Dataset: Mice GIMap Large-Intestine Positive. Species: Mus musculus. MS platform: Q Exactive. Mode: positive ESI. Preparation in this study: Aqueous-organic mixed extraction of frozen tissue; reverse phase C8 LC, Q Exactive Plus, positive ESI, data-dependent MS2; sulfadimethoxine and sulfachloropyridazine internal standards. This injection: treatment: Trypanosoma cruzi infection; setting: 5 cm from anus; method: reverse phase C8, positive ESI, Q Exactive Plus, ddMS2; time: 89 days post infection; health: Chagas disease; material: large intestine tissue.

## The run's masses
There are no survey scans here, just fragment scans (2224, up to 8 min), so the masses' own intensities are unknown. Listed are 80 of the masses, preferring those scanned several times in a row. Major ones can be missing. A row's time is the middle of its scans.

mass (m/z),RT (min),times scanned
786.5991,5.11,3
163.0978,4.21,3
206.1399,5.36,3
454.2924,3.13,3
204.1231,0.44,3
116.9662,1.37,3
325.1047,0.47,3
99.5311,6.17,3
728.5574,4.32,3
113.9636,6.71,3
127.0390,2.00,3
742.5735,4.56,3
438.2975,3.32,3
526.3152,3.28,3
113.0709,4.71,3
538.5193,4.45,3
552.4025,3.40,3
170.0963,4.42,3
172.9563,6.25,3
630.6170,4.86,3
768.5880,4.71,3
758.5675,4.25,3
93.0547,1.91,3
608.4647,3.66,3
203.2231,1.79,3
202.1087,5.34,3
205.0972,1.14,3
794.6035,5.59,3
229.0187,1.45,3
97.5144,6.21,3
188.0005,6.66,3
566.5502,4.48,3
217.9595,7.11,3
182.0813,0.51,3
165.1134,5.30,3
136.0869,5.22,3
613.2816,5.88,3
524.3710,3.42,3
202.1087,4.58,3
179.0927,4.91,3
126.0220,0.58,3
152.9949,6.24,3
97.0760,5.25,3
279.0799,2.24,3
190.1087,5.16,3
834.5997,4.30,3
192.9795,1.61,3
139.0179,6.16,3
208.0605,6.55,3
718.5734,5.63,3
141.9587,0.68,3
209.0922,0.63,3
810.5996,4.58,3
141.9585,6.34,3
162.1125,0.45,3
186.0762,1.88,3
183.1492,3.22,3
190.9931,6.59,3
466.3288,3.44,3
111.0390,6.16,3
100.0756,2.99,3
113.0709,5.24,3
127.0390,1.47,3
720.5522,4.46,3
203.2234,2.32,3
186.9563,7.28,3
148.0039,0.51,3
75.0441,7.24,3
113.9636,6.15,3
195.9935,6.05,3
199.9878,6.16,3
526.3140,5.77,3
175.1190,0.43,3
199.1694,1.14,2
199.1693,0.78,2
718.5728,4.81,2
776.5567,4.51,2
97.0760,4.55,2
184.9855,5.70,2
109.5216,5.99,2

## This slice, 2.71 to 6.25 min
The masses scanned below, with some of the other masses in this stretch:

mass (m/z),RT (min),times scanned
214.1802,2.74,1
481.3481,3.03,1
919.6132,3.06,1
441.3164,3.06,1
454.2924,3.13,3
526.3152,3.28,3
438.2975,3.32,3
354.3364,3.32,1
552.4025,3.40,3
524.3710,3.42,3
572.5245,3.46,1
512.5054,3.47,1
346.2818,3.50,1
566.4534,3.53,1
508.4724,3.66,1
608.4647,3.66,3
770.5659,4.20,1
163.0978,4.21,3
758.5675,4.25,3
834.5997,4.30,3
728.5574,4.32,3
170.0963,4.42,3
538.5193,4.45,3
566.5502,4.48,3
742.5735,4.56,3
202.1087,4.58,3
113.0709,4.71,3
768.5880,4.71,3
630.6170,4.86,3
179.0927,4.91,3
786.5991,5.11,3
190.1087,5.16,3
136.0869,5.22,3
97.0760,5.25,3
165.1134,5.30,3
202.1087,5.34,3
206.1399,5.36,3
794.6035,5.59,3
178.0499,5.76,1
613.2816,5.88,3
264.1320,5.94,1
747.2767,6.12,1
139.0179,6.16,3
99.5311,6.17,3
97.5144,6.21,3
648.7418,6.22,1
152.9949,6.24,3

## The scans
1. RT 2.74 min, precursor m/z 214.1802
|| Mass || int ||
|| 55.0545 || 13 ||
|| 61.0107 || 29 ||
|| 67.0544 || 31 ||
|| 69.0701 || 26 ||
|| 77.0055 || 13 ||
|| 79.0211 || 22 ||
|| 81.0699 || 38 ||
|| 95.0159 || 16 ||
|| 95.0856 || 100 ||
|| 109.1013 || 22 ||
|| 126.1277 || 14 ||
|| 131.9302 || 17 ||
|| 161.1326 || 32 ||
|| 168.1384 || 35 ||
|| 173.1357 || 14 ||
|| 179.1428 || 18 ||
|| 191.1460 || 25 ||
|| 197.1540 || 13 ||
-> Composition C12H24NO2+; not identified further. (p = 0.98).
Peaks: 55.0545 C4H7+ | 67.0544 C5H7+ | 69.0701 C5H9+ | 81.0699 C6H9+ | 95.0856 C7H11+ | 109.1013 C8H13+ | 126.1277 C8H16N+ loss of C4H8O2 | 161.1326 C12H17+ loss of 2 H2O + NH3 | 168.1384 C10H18NO+ loss of C2H6O | 179.1428 C12H19O+ loss of H2O + NH3 | 197.1540 C12H21O2+ loss of NH3

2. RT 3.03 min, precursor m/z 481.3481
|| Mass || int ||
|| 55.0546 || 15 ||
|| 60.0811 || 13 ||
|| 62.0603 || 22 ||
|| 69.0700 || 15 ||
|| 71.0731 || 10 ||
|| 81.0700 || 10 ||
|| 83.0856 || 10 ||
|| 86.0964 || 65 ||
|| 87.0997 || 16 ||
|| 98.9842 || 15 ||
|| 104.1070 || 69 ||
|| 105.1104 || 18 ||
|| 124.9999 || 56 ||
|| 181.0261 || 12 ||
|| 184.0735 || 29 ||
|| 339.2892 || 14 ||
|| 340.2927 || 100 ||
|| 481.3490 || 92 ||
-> Composition C24H51NO6P+; not identified further. (p = 0.92) Likely class: Glycerophospholipids. What was isolated is the M+1 isotope of that ion.

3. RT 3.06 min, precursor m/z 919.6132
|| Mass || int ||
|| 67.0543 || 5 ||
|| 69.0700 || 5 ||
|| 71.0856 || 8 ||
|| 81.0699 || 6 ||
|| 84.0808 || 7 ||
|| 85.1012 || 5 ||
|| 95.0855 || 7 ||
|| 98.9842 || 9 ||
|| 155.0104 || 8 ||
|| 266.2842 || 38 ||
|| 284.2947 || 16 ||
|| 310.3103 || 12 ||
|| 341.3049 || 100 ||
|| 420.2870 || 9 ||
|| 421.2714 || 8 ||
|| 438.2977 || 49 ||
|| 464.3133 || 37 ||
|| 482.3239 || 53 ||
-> Small ions: 95.0855 C7H11+, 85.1012 C6H13+, 84.0808 C5H10N+, 81.0699 C6H9+, 71.0856 C5H11+, 69.0700 C5H9+. No formula scored well. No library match.

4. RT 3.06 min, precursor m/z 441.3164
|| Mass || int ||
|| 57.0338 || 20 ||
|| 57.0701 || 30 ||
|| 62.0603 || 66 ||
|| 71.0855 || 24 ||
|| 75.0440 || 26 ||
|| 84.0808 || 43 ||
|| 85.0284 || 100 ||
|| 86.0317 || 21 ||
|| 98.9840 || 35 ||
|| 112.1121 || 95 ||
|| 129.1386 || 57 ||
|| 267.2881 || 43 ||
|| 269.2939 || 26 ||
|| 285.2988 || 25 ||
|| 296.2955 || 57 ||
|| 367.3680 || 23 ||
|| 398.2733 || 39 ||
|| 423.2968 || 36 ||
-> Small ions: 129.1386 C7H17N2+, 112.1121 C7H14N+, 85.0284 C4H5O2+, 84.0808 C5H10N+, 75.0440 C3H7O2+, 71.0855 C5H11+, 62.0603 C2H8NO+, 57.0701 C4H9+, 57.0338 C3H5O+. Possible markers: 84.0808 (lysine or pipecolate immonium). No formula scored well. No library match.

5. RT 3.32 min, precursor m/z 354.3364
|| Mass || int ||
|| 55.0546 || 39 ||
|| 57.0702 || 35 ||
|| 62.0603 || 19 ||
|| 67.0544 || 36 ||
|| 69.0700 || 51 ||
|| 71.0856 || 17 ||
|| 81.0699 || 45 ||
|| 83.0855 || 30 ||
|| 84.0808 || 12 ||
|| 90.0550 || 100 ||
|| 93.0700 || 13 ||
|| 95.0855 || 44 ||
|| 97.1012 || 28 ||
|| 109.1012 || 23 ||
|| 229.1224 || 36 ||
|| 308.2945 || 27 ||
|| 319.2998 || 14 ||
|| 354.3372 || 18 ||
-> Composition C22H44NO2+; not identified further. (p = 1.00).
Peaks: 55.0546 C4H7+ | 57.0702 C4H9+ | 62.0603 C2H8NO+ | 67.0544 C5H7+ | 69.0700 C5H9+ | 71.0856 C5H11+ | 81.0699 C6H9+ | 83.0855 C6H11+ | 84.0808 C5H10N+ | 90.0550 C3H8NO2+ | 93.0700 C7H9+ | 95.0855 C7H11+ | 97.1012 C7H13+ | 109.1012 C8H13+ | 308.2945 C20H38NO+ loss of C2H6O | 319.2998 C22H39O+ loss of H2O + NH3 | 354.3372 C22H44NO2+ precursor

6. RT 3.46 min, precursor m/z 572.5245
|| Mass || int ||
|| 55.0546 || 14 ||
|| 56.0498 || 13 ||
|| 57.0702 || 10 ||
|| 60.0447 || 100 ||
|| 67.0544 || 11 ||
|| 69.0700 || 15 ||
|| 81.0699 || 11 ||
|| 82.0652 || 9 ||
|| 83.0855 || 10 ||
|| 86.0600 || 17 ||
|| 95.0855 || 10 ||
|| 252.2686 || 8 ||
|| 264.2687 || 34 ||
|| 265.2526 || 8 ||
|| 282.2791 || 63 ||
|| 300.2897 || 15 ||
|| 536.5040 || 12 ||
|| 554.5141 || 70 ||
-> Composition C34H70NO5+; not identified further. (p = 1.00). Likely class: Sphingolipids.
Peaks: 55.0546 C4H7+ | 56.0498 C3H6N+ | 57.0702 C4H9+ | 60.0447 C2H6NO+ | 67.0544 C5H7+ | 69.0700 C5H9+ | 81.0699 C6H9+ | 82.0652 C5H8N+ | 83.0855 C6H11+ | 86.0600 C4H8NO+ | 95.0855 C7H11+ | 252.2686 C17H34N+ | 264.2687 C18H34N+ | 265.2526 C18H33O+ | 282.2791 C18H36NO+ | 300.2897 C18H38NO2+ | 536.5040 C34H66NO3+ loss of 2 H2O | 554.5141 C34H68NO4+ loss of H2O

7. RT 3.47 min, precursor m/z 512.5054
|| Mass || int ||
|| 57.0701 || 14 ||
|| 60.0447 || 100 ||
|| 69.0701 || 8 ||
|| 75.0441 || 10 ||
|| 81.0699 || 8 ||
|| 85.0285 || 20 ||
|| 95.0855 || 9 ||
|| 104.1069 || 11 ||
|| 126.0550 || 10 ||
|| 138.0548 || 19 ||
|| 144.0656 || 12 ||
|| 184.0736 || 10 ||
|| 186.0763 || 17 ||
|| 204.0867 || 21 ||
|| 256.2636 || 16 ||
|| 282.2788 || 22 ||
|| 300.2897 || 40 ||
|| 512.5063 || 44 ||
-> Ion formula probably C32H66NO3+. (p = 0.70).
Peaks: 57.0701 C4H9+ | 60.0447 C2H6NO+ | 69.0701 C5H9+ | 75.0441 C3H7O2+ | 81.0699 C6H9+ | 85.0285 C4H5O2+ | 95.0855 C7H11+ | 104.1069 C5H14NO+ | 256.2636 C16H34NO+ | 282.2788 C18H36NO+ | 300.2897 C18H38NO2+ | 512.5063 C32H66NO3+ precursor

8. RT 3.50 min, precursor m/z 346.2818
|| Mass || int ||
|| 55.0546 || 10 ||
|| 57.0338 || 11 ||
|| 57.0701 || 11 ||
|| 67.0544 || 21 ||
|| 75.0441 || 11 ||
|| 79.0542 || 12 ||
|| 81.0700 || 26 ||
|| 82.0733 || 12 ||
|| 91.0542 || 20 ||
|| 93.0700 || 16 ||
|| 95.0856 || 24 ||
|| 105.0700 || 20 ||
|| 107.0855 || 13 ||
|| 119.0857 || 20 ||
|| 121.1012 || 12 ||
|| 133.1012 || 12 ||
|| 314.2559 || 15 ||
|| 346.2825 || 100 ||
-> A weak lead: FA 22:4;O methyl ester, C23H38O3, [M+H-H2O]+. What was isolated is the M+1 isotope of that ion. (p = 0.55)

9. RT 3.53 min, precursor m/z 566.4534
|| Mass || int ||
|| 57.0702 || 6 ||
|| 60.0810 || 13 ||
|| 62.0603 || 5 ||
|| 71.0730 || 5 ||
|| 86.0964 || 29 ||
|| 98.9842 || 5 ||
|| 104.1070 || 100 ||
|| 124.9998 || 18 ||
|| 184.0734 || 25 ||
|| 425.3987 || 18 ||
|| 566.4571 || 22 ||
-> C30H65NO6P+; most likely C30H64NO6P as [M+H]+. No structure assigned. (p = 0.93). Likely class: Glycerophospholipids.
Peaks: 57.0702 C4H9+ | 60.0810 C3H10N+ | 62.0603 C2H8NO+ | 86.0964 C5H12N+ | 98.9842 H4O4P+ | 104.1070 C5H14NO+ | 124.9998 C2H6O4P+ | 184.0734 C5H15NO4P+ | 425.3987 C27H53O3+ | 566.4571 C30H65NO6P+ precursor

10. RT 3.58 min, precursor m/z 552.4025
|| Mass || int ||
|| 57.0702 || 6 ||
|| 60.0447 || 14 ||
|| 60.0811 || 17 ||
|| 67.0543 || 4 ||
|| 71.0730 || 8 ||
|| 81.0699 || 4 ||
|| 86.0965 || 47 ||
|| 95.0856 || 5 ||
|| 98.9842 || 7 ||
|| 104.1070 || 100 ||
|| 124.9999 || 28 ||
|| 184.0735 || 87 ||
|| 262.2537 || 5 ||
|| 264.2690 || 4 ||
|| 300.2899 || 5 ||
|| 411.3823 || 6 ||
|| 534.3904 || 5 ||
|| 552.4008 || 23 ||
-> Composition C28H59NO7P+; not identified further. (p = 1.00). Likely class: Glycerophospholipids.
Peaks: 57.0702 C4H9+ | 60.0447 C2H6NO+ | 60.0811 C3H10N+ | 67.0543 C5H7+ | 81.0699 C6H9+ | 86.0965 C5H12N+ | 95.0856 C7H11+ | 98.9842 H4O4P+ | 104.1070 C5H14NO+ | 124.9999 C2H6O4P+ | 184.0735 C5H15NO4P+ | 262.2537 C18H32N+ | 264.2690 C18H34N+ | 300.2899 C18H38NO2+ | 411.3823 C26H51O3+ | 534.3904 C28H57NO6P+ loss of H2O | 552.4008 C28H59NO7P+ precursor

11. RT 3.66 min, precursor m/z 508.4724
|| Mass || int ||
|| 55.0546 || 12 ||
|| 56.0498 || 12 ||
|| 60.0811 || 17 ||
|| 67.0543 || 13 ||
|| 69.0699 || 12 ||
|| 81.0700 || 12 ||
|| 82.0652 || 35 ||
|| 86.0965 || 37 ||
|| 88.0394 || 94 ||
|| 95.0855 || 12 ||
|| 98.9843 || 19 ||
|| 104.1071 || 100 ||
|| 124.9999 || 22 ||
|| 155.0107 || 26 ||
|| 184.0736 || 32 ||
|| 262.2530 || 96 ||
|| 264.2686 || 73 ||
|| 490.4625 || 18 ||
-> Level 3: Cer 32:2;O2 | C32H61NO3 | [M+H]+. Only the total of carbons and double bonds is known.
Peaks: 55.0546 C4H7+ | 56.0498 C3H6N+ | 67.0543 C5H7+ | 69.0699 C5H9+ | 81.0700 C6H9+ | 82.0652 C5H8N+ | 88.0394 C3H6NO2+ | 95.0855 C7H11+ | 262.2530 C18H32N+ | 264.2686 C18H34N+ | 490.4625 C32H60NO2+ loss of H2O

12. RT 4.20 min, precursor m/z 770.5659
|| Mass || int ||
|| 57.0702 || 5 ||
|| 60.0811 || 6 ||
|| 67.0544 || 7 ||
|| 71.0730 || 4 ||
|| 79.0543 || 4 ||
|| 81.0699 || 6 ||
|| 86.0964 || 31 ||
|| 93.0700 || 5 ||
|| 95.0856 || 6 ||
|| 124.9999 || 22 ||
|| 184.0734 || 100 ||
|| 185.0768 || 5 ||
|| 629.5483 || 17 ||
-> Composition C43H81NO8P+; not identified further. (p = 0.99). Likely class: Glycerophospholipids.
Peaks: 57.0702 C4H9+ | 60.0811 C3H10N+ | 67.0544 C5H7+ | 79.0543 C6H7+ | 81.0699 C6H9+ | 86.0964 C5H12N+ | 93.0700 C7H9+ | 95.0856 C7H11+ | 124.9999 C2H6O4P+ | 184.0734 C5H15NO4P+ | 629.5483 C41H73O4+

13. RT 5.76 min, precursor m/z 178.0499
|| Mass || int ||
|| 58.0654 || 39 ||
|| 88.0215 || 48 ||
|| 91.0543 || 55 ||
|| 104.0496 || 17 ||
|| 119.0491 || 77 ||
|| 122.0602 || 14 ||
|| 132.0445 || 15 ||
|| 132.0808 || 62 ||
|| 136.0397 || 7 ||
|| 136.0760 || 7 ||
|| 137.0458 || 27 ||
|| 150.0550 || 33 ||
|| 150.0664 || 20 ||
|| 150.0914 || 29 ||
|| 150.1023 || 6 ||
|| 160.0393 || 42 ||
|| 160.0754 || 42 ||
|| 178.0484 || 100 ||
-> Composition C9H8NO3+; not identified further.

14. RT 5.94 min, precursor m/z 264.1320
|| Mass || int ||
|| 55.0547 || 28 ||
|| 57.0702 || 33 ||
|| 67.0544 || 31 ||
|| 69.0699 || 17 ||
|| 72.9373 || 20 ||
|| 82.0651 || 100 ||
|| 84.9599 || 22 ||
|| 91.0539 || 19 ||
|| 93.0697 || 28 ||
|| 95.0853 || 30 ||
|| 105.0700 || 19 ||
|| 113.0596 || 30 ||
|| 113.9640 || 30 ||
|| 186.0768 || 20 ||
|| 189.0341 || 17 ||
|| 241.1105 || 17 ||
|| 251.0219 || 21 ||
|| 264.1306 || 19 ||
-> Small ions: 113.0596 C6H9O2+, 105.0700 C8H9+, 95.0853 C7H11+, 93.0697 C7H9+, 91.0539 C7H7+, 82.0651 C5H8N+, 69.0699 C5H9+, 67.0544 C5H7+, 57.0702 C4H9+, 55.0547 C4H7+. Possible markers: 91.0539 (benzyl or tropylium). No formula scored well. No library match.

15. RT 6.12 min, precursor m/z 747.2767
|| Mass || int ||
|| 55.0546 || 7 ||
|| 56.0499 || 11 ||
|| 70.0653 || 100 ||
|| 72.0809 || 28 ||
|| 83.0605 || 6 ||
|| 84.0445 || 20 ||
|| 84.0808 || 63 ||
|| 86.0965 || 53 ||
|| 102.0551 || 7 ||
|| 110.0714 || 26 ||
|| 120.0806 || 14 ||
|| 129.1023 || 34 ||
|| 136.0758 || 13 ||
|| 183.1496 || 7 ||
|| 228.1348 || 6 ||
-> Small ions: 136.0758 C8H10NO+, 129.1023 C6H13N2O+, 120.0806 C8H10N+, 110.0714 C5H8N3+, 102.0551 C4H8NO2+, 86.0965 C5H12N+, 84.0808 C5H10N+, 84.0445 C4H6NO+, 83.0605 C4H7N2+, 72.0809 C4H10N+, 70.0653 C4H8N+, 56.0499 C3H6N+, 55.0546 C4H7+. Possible markers: 110.0714 (histidine immonium), 86.0965 (leucine or isoleucine immonium), 84.0808 (lysine or pipecolate immonium). Candidate ion formulas, none certain: C27H47N4O20+ 0.31; C39H43N2O13+ 0.11. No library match.

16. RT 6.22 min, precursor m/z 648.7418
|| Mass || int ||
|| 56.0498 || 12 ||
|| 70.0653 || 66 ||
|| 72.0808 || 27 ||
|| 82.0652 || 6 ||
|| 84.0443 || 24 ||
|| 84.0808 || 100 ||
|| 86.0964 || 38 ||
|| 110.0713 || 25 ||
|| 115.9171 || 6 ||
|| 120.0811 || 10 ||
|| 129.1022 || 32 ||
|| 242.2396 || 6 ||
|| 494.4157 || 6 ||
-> Small ions: 129.1022 C6H13N2O+, 120.0811 C8H10N+, 110.0713 C5H8N3+, 86.0964 C5H12N+, 84.0808 C5H10N+, 84.0443 C4H6NO+, 82.0652 C5H8N+, 72.0808 C4H10N+, 70.0653 C4H8N+, 56.0498 C3H6N+. Possible markers: 110.0713 (histidine immonium), 86.0964 (leucine or isoleucine immonium), 84.0808 (lysine or pipecolate immonium). No formula scored well. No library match.

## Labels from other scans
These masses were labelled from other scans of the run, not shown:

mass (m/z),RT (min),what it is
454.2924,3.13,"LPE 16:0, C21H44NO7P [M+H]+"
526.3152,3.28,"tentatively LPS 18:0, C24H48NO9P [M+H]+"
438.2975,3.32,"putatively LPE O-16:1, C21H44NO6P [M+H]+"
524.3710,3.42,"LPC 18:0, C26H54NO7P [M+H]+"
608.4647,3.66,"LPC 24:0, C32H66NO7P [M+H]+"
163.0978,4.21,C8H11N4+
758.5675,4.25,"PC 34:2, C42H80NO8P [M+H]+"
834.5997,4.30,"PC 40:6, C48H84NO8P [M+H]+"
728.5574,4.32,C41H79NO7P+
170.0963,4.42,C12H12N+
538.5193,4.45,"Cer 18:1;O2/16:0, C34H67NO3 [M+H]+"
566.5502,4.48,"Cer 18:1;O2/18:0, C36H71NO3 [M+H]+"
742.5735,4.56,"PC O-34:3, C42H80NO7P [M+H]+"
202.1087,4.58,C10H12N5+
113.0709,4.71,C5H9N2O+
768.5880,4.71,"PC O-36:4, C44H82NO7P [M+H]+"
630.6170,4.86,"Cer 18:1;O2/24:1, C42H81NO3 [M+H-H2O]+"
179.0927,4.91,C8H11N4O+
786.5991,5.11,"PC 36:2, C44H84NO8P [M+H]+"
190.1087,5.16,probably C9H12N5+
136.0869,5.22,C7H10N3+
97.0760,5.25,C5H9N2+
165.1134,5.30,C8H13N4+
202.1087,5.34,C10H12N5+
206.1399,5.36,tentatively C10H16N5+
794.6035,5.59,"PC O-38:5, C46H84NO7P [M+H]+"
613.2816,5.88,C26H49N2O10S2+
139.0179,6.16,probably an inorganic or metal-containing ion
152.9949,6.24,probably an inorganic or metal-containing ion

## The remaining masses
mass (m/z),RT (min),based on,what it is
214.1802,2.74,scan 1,C12H24NO2+
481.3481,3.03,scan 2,perhaps an isotope peak of C24H51NO6P+
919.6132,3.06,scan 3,unlabelled
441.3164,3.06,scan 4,unlabelled
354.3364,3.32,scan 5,C22H44NO2+
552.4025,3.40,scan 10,C28H59NO7P+
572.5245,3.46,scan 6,C34H70NO5+
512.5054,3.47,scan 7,tentatively C32H66NO3+
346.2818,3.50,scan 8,perhaps an isotope peak of C23H37O2+
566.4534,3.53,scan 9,probably C30H64NO6P [M+H]+
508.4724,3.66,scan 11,"Cer 32:2;O2, C32H61NO3 [M+H]+"
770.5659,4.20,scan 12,C43H81NO8P+
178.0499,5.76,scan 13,probably C9H8NO3+
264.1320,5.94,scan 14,unlabelled
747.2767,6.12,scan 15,unlabelled
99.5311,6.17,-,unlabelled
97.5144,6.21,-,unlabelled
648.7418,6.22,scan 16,unlabelled